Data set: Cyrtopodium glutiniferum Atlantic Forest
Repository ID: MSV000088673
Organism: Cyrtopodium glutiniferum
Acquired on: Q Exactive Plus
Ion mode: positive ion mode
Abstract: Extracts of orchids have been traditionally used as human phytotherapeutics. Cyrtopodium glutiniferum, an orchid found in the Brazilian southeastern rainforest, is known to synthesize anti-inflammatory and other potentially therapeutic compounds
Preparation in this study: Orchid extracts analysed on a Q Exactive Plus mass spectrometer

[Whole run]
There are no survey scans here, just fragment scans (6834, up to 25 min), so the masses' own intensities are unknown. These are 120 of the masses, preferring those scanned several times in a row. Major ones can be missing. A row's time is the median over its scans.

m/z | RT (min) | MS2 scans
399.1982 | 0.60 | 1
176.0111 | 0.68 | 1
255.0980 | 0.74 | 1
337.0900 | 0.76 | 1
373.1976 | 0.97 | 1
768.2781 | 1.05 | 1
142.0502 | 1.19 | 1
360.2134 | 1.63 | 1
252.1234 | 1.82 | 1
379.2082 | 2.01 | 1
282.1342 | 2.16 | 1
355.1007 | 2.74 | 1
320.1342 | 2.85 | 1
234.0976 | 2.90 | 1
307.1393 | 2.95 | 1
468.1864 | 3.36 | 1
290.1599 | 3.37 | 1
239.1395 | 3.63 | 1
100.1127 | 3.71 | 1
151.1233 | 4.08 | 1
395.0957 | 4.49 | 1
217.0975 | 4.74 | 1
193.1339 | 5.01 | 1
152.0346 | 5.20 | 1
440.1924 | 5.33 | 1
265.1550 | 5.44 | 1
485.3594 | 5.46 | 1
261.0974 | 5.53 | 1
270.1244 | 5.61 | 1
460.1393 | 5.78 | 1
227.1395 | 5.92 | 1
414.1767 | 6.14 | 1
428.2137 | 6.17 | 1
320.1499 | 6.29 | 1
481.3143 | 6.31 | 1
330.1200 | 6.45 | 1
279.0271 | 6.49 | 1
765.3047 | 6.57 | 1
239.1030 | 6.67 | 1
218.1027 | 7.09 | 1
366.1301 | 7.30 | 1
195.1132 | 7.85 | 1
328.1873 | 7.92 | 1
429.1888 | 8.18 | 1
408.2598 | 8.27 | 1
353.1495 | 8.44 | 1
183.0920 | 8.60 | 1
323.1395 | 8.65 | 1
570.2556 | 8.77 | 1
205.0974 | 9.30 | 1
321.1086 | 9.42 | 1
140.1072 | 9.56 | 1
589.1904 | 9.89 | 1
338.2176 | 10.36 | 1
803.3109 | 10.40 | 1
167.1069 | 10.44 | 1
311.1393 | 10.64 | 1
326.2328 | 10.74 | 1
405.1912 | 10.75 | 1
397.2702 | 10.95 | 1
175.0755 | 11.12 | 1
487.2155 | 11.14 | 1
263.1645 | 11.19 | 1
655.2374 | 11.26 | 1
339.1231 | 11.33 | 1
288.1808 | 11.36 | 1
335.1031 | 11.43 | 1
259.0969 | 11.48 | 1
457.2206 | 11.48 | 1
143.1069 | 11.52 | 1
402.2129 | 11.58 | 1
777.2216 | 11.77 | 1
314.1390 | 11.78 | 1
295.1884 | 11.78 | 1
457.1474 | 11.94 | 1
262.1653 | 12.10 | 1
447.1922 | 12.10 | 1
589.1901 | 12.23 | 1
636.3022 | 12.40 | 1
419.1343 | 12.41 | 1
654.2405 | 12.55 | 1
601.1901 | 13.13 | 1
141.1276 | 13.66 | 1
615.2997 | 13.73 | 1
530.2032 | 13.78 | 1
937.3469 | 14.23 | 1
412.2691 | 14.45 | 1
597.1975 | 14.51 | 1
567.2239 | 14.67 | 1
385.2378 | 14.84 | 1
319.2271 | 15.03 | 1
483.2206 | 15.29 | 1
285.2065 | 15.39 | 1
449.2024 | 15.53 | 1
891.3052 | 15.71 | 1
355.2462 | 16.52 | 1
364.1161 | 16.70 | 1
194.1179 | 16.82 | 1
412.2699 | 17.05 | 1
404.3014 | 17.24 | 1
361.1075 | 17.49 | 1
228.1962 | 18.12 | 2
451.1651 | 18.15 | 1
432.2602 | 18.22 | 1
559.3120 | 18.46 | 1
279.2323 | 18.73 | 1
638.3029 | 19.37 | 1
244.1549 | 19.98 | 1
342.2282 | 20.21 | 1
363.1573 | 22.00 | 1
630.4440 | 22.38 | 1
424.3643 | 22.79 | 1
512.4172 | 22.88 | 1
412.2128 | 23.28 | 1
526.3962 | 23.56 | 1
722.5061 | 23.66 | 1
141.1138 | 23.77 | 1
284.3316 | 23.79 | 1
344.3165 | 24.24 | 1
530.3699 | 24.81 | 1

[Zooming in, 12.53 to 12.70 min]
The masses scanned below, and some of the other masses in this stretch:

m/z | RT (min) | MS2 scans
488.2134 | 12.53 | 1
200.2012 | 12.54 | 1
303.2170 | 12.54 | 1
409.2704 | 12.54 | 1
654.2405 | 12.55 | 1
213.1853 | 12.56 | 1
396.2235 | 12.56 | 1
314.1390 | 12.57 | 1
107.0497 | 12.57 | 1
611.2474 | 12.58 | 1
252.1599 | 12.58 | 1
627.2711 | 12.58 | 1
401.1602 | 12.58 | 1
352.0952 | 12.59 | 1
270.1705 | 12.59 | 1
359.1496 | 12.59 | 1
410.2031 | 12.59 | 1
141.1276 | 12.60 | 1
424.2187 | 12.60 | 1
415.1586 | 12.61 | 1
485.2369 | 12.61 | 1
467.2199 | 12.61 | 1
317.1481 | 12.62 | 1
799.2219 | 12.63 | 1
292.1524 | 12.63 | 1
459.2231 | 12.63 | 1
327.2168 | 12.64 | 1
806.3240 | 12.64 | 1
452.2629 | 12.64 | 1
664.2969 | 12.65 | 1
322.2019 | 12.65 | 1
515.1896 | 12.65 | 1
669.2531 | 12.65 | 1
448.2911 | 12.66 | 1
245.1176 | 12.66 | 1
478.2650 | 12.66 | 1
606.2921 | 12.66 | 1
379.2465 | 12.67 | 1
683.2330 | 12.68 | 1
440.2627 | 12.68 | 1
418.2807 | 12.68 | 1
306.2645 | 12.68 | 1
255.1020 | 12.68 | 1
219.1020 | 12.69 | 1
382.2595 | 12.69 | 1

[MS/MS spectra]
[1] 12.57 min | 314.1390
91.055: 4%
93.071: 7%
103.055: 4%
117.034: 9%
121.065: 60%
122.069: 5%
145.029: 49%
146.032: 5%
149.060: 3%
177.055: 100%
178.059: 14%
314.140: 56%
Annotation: feruloyltyramine, C18H19NO4, [M+H]+, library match (level 2). SMILES COc1cc(C=CC(=O)NCCc2ccc(O)cc2)ccc1O. Compound class: Benzenoids / Phenols.
Fragment ions: m/z 314.140 C18H20NO4+ precursor; m/z 177.055 C10H9O3+ feruloyl acylium; m/z 149.060 C9H9O2+ from *C=Cc1ccc(O)c(OC)c1; m/z 145.029 C9H5O2+; m/z 121.065 C8H9O+ from *CCc1ccc(O)cc1; m/z 117.034 C8H5O+; m/z 103.055 C8H7+; m/z 93.071 C7H9+; m/z 91.055 C7H7+ benzyl/tropylium

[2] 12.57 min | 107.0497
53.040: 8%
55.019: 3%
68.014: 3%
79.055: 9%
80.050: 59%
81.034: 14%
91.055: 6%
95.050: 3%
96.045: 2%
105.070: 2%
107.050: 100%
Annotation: Composition C7H7O+; not identified further. May be an in-source fragment.

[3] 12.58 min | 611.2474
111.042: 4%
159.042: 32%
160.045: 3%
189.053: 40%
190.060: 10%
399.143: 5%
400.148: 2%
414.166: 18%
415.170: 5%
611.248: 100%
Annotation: [M+Na]+ of C31H40O11; a weak lead is COc1cc(CC(CO)C(CO)Cc2cc(OC)c(O)c(OC)c2)ccc1OC(CO)C(O)c1ccc(O)c(CO)c1 or something close to it.
Fragment ions: m/z 611.248 C31H40NaO11+ precursor; m/z 414.166 C21H27NaO7+•; m/z 399.143 C20H24NaO7+; m/z 190.060 C9H11NaO3+•; m/z 189.053 C9H10NaO3+; m/z 159.042 C8H8NaO2+; m/z 111.042 C4H8NaO2+

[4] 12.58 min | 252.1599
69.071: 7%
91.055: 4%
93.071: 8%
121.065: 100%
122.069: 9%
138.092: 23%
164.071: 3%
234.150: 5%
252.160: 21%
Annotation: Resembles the [M+H]+ spectrum of 3-hydroxypentanoyl tyramine (CCC(O)CC(=O)NCCc1ccc(O)cc1, m/z 238.1438); the precursor differs by +CH2. So [M+H]+ of C14H21NO3. Most simply one more CH2 (methylated form or homolog), position undetermined. The link is tentative.
Fragment ions: m/z 252.160 C14H22NO3+ precursor; m/z 234.150 C14H20NO2+; m/z 164.071 C9H10NO2+; m/z 138.092 C8H12NO+; m/z 121.065 C8H9O+; m/z 93.071 C7H9+; m/z 91.055 C7H7+; m/z 69.071 C5H9+

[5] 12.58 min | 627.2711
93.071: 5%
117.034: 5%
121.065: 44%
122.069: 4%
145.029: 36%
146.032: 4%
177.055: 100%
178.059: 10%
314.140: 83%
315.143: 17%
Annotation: Elutes with scan 1, and together they fit one molecule, C18H19NO4, as [M+H]+ there and [2M+H]+ here. That would make the ion C36H39N2O8+.
Fragment ions: m/z 314.140 C18H20NO4+; m/z 177.055 C10H9O3+; m/z 145.029 C9H5O2+; m/z 121.065 C8H9O+; m/z 117.034 C8H5O+; m/z 93.071 C7H9+

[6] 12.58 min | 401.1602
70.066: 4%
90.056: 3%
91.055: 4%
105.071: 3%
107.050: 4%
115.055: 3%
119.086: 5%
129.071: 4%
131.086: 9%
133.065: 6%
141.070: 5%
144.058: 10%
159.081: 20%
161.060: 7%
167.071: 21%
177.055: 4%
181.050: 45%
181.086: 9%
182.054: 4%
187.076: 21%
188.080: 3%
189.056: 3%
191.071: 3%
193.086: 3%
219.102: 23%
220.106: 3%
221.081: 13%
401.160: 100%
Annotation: C22H25O7+; most likely C22H24O7 as [M+H]+. No structure assigned.
Fragment ions: m/z 401.160 C22H25O7+ precursor; m/z 221.081 C12H13O4+; m/z 219.102 C13H15O3+; m/z 191.071 C11H11O3+; m/z 189.056 C11H9O3+; m/z 187.076 C12H11O2+; m/z 181.050 C9H9O4+; m/z 177.055 C10H9O3+; m/z 167.071 C9H11O3+; m/z 161.060 C10H9O2+; m/z 159.081 C11H11O+; m/z 144.058 C10H8O+•; m/z 141.070 C11H9+; m/z 133.065 C9H9O+; m/z 131.086 C10H11+; m/z 129.071 C10H9+; m/z 119.086 C9H11+; m/z 115.055 C9H7+; m/z 107.050 C7H7O+; m/z 105.071 C8H9+; m/z 91.055 C7H7+

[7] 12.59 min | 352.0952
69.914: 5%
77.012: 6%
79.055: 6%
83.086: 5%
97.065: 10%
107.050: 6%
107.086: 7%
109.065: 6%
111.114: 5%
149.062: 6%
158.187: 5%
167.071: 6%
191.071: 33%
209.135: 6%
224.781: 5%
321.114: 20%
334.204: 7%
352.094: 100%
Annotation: Comes out with scan 1, and together they fit one molecule, C18H19NO4, as [M+H]+ there and [M+K]+ here. Without that clue: Low-mass fragments fit 109.065 C7H9O+, 107.086 C8H11+, 107.050 C7H7O+, 97.065 C6H9O+, 83.086 C6H11+, 79.055 C6H7+.

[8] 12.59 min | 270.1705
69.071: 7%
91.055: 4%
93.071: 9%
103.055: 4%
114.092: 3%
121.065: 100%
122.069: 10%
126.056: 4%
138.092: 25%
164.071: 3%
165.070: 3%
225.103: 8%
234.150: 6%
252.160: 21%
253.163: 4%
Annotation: C14H24NO4+; most likely C14H23NO4 as [M+H]+. No structure assigned.
Fragment ions: m/z 252.160 C14H22NO3+; m/z 234.150 C14H20NO2+; m/z 138.092 C8H12NO+; m/z 121.065 C8H9O+; m/z 93.071 C7H9+; m/z 91.055 C7H7+; m/z 69.071 C5H9+

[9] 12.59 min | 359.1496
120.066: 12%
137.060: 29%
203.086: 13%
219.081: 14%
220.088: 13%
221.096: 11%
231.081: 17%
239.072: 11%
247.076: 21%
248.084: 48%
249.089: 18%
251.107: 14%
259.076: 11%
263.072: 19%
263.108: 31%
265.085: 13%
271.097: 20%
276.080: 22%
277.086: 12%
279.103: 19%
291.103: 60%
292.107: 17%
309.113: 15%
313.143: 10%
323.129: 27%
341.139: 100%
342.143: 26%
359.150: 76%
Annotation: C20H23O6+; most likely C20H22O6 as [M+H]+. No structure assigned.
Fragment ions: m/z 359.150 C20H23O6+ precursor; m/z 341.139 C20H21O5+; m/z 323.129 C20H19O4+; m/z 309.113 C19H17O4+; m/z 291.103 C19H15O3+; m/z 279.103 C18H15O3+; m/z 276.080 C18H12O3+•; m/z 271.097 C16H15O4+; m/z 263.108 C18H15O2+; m/z 263.072 C17H11O3+; m/z 259.076 C18H11O2+; m/z 251.107 C17H15O2+; m/z 248.084 C17H12O2+•; m/z 247.076 C17H11O2+; m/z 239.072 C15H11O3+; m/z 231.081 C17H11O+; m/z 137.060 C8H9O2+

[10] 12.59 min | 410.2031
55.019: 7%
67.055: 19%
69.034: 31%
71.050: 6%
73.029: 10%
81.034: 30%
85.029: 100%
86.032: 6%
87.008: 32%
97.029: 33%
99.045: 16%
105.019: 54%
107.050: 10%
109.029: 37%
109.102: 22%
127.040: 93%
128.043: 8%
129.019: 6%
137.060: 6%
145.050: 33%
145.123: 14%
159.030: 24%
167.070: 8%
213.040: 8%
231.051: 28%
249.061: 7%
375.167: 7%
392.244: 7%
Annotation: C17H32NO10+; most likely C17H28O10 as [M+NH4]+. No structure assigned.
Fragment ions: m/z 375.167 C17H27O9+; m/z 249.061 C9H13O8+; m/z 213.040 C9H9O6+; m/z 167.070 C9H11O3+; m/z 159.030 C6H7O5+; m/z 145.123 C8H17O2+; m/z 145.050 C6H9O4+; m/z 137.060 C8H9O2+; m/z 129.019 C5H5O4+; m/z 127.040 C6H7O3+; m/z 109.102 C8H13+; m/z 109.029 C6H5O2+; m/z 107.050 C7H7O+; m/z 105.019 C3H5O4+; m/z 99.045 C5H7O2+; m/z 97.029 C5H5O2+; m/z 87.008 C3H3O3+; m/z 85.029 C4H5O2+; m/z 81.034 C5H5O+; m/z 73.029 C3H5O2+; m/z 71.050 C4H7O+; m/z 69.034 C4H5O+; m/z 67.055 C5H7+; m/z 55.019 C3H3O+
Possible structures for C17H28O10 [M+NH4]+ (probability): CCCCCCCC(=O)OC1OC(COC(=O)CC(=O)O)C(O)C(O)C1O (in silico) 19%; not listed 81%

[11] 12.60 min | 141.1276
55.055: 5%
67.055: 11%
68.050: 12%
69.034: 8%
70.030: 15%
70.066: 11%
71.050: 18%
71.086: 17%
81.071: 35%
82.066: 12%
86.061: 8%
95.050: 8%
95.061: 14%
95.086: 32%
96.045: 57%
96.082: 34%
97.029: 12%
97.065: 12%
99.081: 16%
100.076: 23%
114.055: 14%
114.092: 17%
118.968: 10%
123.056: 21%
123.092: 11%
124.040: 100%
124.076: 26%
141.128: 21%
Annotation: Precursor loses C3H6 to 99.081, C2H6O to 95.086. Low-mass fragments fit 99.081 C6H11O+, 97.065 C6H9O+, 96.082 C6H10N+, 95.086 C7H11+, 82.066 C5H8N+, 81.071 C6H9+, 71.086 C5H11+, 70.066 C4H8N+, 68.050 C4H6N+, 67.055 C5H7+.

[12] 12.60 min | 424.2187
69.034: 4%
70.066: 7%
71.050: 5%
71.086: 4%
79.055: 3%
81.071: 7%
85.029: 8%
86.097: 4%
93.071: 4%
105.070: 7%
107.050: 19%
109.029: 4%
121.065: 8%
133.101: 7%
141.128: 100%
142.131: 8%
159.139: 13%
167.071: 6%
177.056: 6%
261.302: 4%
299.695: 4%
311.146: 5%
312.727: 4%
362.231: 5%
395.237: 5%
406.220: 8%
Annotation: Formula candidates: C18H34NO10+ 0.70. If C18H34NO10+: fragment formulas: 177.056 C10H9O3+, 167.071 C9H11O3+, 159.139 C9H19O2+, 141.128 C9H17O+, 133.101 C10H13+, 121.065 C8H9O+, 109.029 C6H5O2+, 107.050 C7H7O+, 105.070 C8H9+, 93.071 C7H9+, 85.029 C4H5O2+, 81.071 C6H9+, 71.050 C4H7O+.

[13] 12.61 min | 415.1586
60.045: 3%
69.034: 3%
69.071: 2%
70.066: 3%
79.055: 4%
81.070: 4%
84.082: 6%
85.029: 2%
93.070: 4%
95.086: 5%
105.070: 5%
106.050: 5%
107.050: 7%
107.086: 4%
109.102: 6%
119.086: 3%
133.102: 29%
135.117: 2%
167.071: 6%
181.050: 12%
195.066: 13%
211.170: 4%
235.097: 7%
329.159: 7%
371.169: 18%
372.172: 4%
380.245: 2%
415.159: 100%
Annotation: Appears at about the same time as scan 10, and together they fit one molecule, C17H28O10, as [M+NH4]+ there and [M+Na]+ here. Going by this scan only: Precursor loses CO2 to 371.169, C3H2O3 to 329.159. Low-mass fragments fit 135.117 C10H15+, 133.102 C10H13+, 119.086 C9H11+, 109.102 C8H13+, 107.086 C8H11+, 107.050 C7H7O+, 106.050 C3H8NO3+, 105.070 C8H9+, 95.086 C7H11+, 93.070 C7H9+, 85.029 C4H5O2+, 84.082 C5H10N+, 81.070 C6H9+, 79.055 C6H7+, 70.066 C4H8N+, 69.071 C5H9+, 69.034 C4H5O+. Often a marker: 84.082 (lysine or pipecolate immonium); isomers are possible.

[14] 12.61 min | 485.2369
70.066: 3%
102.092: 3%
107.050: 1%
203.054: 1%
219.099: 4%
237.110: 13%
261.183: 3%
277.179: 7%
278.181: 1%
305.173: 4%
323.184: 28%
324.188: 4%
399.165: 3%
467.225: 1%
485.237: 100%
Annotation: C22H38NaO10+; most likely C22H38O10 as [M+Na]+. No structure assigned.
Fragment ions: m/z 485.237 C22H38NaO10+ precursor; m/z 399.165 C17H28NaO9+; m/z 323.184 C16H28NaO5+; m/z 305.173 C16H26NaO4+; m/z 277.179 C15H26NaO3+; m/z 261.183 C15H26NaO2+; m/z 237.110 C11H18NaO4+; m/z 219.099 C11H16NaO3+; m/z 203.054 C6H12NaO6+

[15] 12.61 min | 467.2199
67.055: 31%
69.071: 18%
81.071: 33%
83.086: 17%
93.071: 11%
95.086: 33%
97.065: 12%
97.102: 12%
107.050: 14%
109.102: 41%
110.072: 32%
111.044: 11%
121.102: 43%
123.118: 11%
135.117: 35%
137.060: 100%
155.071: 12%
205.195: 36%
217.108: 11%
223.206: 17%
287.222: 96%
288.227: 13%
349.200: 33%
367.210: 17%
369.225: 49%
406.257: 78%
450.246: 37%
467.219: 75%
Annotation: Low-mass fragments fit 155.071 C8H11O3+, 137.060 C8H9O2+, 123.118 C9H15+, 121.102 C9H13+, 111.044 C6H7O2+, 110.072 C5H8N3+, 109.102 C8H13+, 107.050 C7H7O+, 97.102 C7H13+, 97.065 C6H9O+, 95.086 C7H11+, 93.071 C7H9+, 83.086 C6H11+, 81.071 C6H9+, 69.071 C5H9+. Often a marker: 110.072 (histidine immonium); isomers are possible.

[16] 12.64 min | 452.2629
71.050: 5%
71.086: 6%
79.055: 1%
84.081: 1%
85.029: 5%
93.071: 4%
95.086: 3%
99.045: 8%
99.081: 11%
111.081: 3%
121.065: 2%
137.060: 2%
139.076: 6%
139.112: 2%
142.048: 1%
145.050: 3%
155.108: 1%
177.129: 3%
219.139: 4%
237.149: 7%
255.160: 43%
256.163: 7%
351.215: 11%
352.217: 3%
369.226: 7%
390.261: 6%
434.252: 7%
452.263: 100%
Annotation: Composition C22H39NNaO7+; not identified further. This ion alone may not settle the call.
Fragment ions: m/z 452.263 C22H39NNaO7+ precursor; m/z 369.226 C18H34NaO6+; m/z 255.160 C14H23O4+; m/z 237.149 C14H21O3+; m/z 219.139 C14H19O2+; m/z 177.129 C12H17O+; m/z 145.050 C6H9O4+; m/z 139.076 C8H11O2+; m/z 137.060 C8H9O2+; m/z 111.081 C7H11O+; m/z 99.081 C6H11O+; m/z 99.045 C5H7O2+; m/z 95.086 C7H11+; m/z 93.071 C7H9+; m/z 85.029 C4H5O2+; m/z 71.086 C5H11+; m/z 71.050 C4H7O+

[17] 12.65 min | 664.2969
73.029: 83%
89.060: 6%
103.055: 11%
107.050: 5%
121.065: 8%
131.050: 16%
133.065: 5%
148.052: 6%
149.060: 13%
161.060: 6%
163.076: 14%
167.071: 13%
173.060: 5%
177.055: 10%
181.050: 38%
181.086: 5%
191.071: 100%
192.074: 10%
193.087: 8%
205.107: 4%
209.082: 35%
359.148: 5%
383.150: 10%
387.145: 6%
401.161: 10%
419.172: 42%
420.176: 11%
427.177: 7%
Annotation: C33H46NO13+; most likely C33H42O13 as [M+NH4]+. No structure assigned.
Fragment ions: m/z 427.177 C24H27O7+; m/z 419.172 C22H27O8+; m/z 401.161 C22H25O7+; m/z 387.145 C21H23O7+; m/z 383.150 C22H23O6+; m/z 209.082 C11H13O4+; m/z 205.107 C9H17O5+; m/z 193.087 C11H13O3+; m/z 191.071 C11H11O3+; m/z 181.050 C9H9O4+; m/z 177.055 C10H9O3+; m/z 173.060 C11H9O2+; m/z 167.071 C9H11O3+; m/z 163.076 C10H11O2+; m/z 161.060 C10H9O2+; m/z 149.060 C9H9O2+; m/z 133.065 C9H9O+; m/z 131.050 C9H7O+; m/z 121.065 C8H9O+; m/z 107.050 C7H7O+; m/z 103.055 C8H7+; m/z 89.060 C4H9O2+; m/z 73.029 C3H5O2+

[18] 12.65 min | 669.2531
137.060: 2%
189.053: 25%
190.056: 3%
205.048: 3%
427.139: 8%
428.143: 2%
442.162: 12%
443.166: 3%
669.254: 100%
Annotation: Comes out with scan 17, and the two masses fit one molecule, C33H42O13, as [M+NH4]+ there and [M+Na]+ here. The ion is then C33H42NaO13+.
Fragment ions: m/z 669.254 C33H42NaO13+ precursor; m/z 442.162 C22H27NaO8+•; m/z 427.139 C21H24NaO8+; m/z 205.048 C9H10NaO4+; m/z 189.053 C9H10NaO3+; m/z 137.060 C8H9O2+
Possible structures for C33H42O13 [M+Na]+ (probability): COc1cc(CC2COC(c3cc(OC)c(OC(CO)C(O)c4cc(OC)c(O)c(OC)c4)c(OC)c3)C2CO)cc(OC)c1O (in silico) 13%; not listed 87%

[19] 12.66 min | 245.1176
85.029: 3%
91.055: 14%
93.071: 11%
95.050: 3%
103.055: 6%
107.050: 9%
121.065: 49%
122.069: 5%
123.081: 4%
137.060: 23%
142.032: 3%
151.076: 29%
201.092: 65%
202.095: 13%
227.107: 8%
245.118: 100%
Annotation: Composition C15H17O3+; not identified further.
Fragment ions: m/z 245.118 C15H17O3+ precursor; m/z 227.107 C15H15O2+; m/z 201.092 C13H13O2+; m/z 151.076 C9H11O2+; m/z 137.060 C8H9O2+; m/z 123.081 C8H11O+; m/z 121.065 C8H9O+; m/z 107.050 C7H7O+; m/z 103.055 C8H7+; m/z 95.050 C6H7O+; m/z 93.071 C7H9+; m/z 91.055 C7H7+; m/z 85.029 C4H5O2+

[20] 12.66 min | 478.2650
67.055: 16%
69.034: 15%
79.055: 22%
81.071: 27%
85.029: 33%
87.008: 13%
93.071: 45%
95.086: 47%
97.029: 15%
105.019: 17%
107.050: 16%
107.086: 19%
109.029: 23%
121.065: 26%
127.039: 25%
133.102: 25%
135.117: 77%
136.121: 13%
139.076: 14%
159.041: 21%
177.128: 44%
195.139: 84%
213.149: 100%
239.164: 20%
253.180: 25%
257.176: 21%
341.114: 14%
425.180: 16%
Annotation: C22H40NO10+; most likely C22H36O10 as [M+NH4]+. No structure assigned.
Fragment ions: m/z 257.176 C14H25O4+; m/z 253.180 C15H25O3+; m/z 239.164 C14H23O3+; m/z 213.149 C12H21O3+; m/z 195.139 C12H19O2+; m/z 177.128 C12H17O+; m/z 139.076 C8H11O2+; m/z 135.117 C10H15+; m/z 133.102 C10H13+; m/z 127.039 C6H7O3+; m/z 121.065 C8H9O+; m/z 109.029 C6H5O2+; m/z 107.086 C8H11+; m/z 107.050 C7H7O+; m/z 105.019 C3H5O4+; m/z 97.029 C5H5O2+; m/z 95.086 C7H11+; m/z 93.071 C7H9+; m/z 87.008 C3H3O3+; m/z 85.029 C4H5O2+; m/z 81.071 C6H9+; m/z 79.055 C6H7+; m/z 69.034 C4H5O+; m/z 67.055 C5H7+

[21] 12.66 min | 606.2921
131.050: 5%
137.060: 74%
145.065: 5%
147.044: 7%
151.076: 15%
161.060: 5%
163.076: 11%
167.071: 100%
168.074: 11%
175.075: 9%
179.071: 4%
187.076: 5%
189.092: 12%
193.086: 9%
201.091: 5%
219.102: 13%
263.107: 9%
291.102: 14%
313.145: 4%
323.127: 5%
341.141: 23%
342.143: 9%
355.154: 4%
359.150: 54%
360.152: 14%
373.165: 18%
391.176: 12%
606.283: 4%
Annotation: C31H44NO11+; most likely C31H40O11 as [M+NH4]+. No structure assigned.
Fragment ions: m/z 359.150 C20H23O6+; m/z 341.141 C20H21O5+; m/z 313.145 C19H21O4+; m/z 291.102 C19H15O3+; m/z 263.107 C18H15O2+; m/z 219.102 C13H15O3+; m/z 201.091 C13H13O2+; m/z 193.086 C11H13O3+; m/z 189.092 C12H13O2+; m/z 187.076 C12H11O2+; m/z 179.071 C10H11O3+; m/z 175.075 C11H11O2+; m/z 167.071 C9H11O3+; m/z 163.076 C10H11O2+; m/z 161.060 C10H9O2+; m/z 151.076 C9H11O2+; m/z 147.044 C9H7O2+; m/z 145.065 C10H9O+; m/z 137.060 C8H9O2+; m/z 131.050 C9H7O+

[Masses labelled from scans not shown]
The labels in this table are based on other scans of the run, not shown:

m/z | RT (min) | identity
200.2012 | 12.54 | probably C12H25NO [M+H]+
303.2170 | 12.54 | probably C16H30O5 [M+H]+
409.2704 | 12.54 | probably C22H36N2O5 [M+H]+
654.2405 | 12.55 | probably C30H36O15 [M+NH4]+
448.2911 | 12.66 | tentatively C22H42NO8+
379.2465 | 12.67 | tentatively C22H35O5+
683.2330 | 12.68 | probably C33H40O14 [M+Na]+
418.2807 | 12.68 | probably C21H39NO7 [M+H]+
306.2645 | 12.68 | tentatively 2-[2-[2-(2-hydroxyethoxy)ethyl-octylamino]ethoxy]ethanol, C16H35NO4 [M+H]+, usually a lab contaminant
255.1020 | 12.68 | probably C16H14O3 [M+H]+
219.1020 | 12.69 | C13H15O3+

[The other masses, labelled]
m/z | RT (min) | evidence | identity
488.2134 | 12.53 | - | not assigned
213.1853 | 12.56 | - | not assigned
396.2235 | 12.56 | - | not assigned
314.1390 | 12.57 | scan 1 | putatively feruloyltyramine, C18H19NO4 [M+H]+
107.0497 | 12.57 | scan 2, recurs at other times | probably C7H7O+ (perhaps background, or a peak's tail)
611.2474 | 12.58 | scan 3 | tentatively COc1cc(CC(CO)C(CO)Cc2cc(OC)c(O)c(OC)c2)ccc1OC(CO)C(O)c1ccc(O)c(CO)c1 or an isomer, C31H40O11 [M+Na]+
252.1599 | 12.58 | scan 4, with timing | probably [M+H-H2O]+ of the molecule that gives 270.1705 (C14H23NO4)
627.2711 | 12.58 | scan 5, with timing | probably [2M+H]+ of the molecule that gives 314.1390 (putatively feruloyltyramine)
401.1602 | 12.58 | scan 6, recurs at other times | probably C22H24O7 [M+H]+ (perhaps background, or a peak's tail)
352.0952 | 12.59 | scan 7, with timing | probably [M+K]+ of the molecule that gives 314.1390 (putatively feruloyltyramine)
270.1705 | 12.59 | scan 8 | probably C14H23NO4 [M+H]+
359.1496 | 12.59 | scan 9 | probably C20H22O6 [M+H]+
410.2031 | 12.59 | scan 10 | probably C17H28O10 [M+NH4]+
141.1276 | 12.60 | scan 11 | not assigned
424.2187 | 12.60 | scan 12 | not assigned
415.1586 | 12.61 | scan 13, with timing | probably [M+Na]+ of the molecule that gives 410.2031 (C17H28O10)
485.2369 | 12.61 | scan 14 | probably C22H38O10 [M+Na]+
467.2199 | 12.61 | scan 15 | not assigned
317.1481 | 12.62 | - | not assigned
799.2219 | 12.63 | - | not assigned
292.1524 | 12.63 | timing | probably [M+Na]+ of the molecule that gives 270.1705 (C14H23NO4)
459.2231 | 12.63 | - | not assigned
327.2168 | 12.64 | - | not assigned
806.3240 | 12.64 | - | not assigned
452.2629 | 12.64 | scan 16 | probably C22H39NNaO7+
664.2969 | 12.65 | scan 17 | probably C33H42O13 [M+NH4]+
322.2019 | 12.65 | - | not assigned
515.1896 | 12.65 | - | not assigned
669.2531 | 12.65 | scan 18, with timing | probably [M+Na]+ of the molecule that gives 664.2969 (C33H42O13)
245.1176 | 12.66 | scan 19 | C15H17O3+
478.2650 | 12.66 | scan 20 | probably C22H36O10 [M+NH4]+
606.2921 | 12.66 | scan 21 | probably C31H40O11 [M+NH4]+
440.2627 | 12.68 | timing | probably [M+Na]+ of the molecule that gives 418.2807 (C21H39NO7)
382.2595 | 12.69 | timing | probably [M+H-2H2O]+ of the molecule that gives 418.2807 (C21H39NO7)

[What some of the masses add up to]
- At 12.57 min, 3 masses probably come from one molecule, putatively feruloyltyramine (C18H19NO4): 314.1390 [M+H]+, 352.0952 [M+K]+ and 627.2711 [2M+H]+.
- At 12.59 min, 3 masses probably come from one molecule, C14H23NO4: 270.1705 [M+H]+, 292.1524 [M+Na]+ and 252.1599 [M+H-H2O]+.
- At 12.59 min, 2 masses probably come from one molecule, C17H28O10: 410.2031 [M+NH4]+ and 415.1586 [M+Na]+.
- At 12.65 min, 2 masses probably come from one molecule, C33H42O13: 664.2969 [M+NH4]+ and 669.2531 [M+Na]+.
- At 12.68 min, 3 masses probably come from one molecule, C21H39NO7: 418.2807 [M+H]+, 440.2627 [M+Na]+ and 382.2595 [M+H-2H2O]+.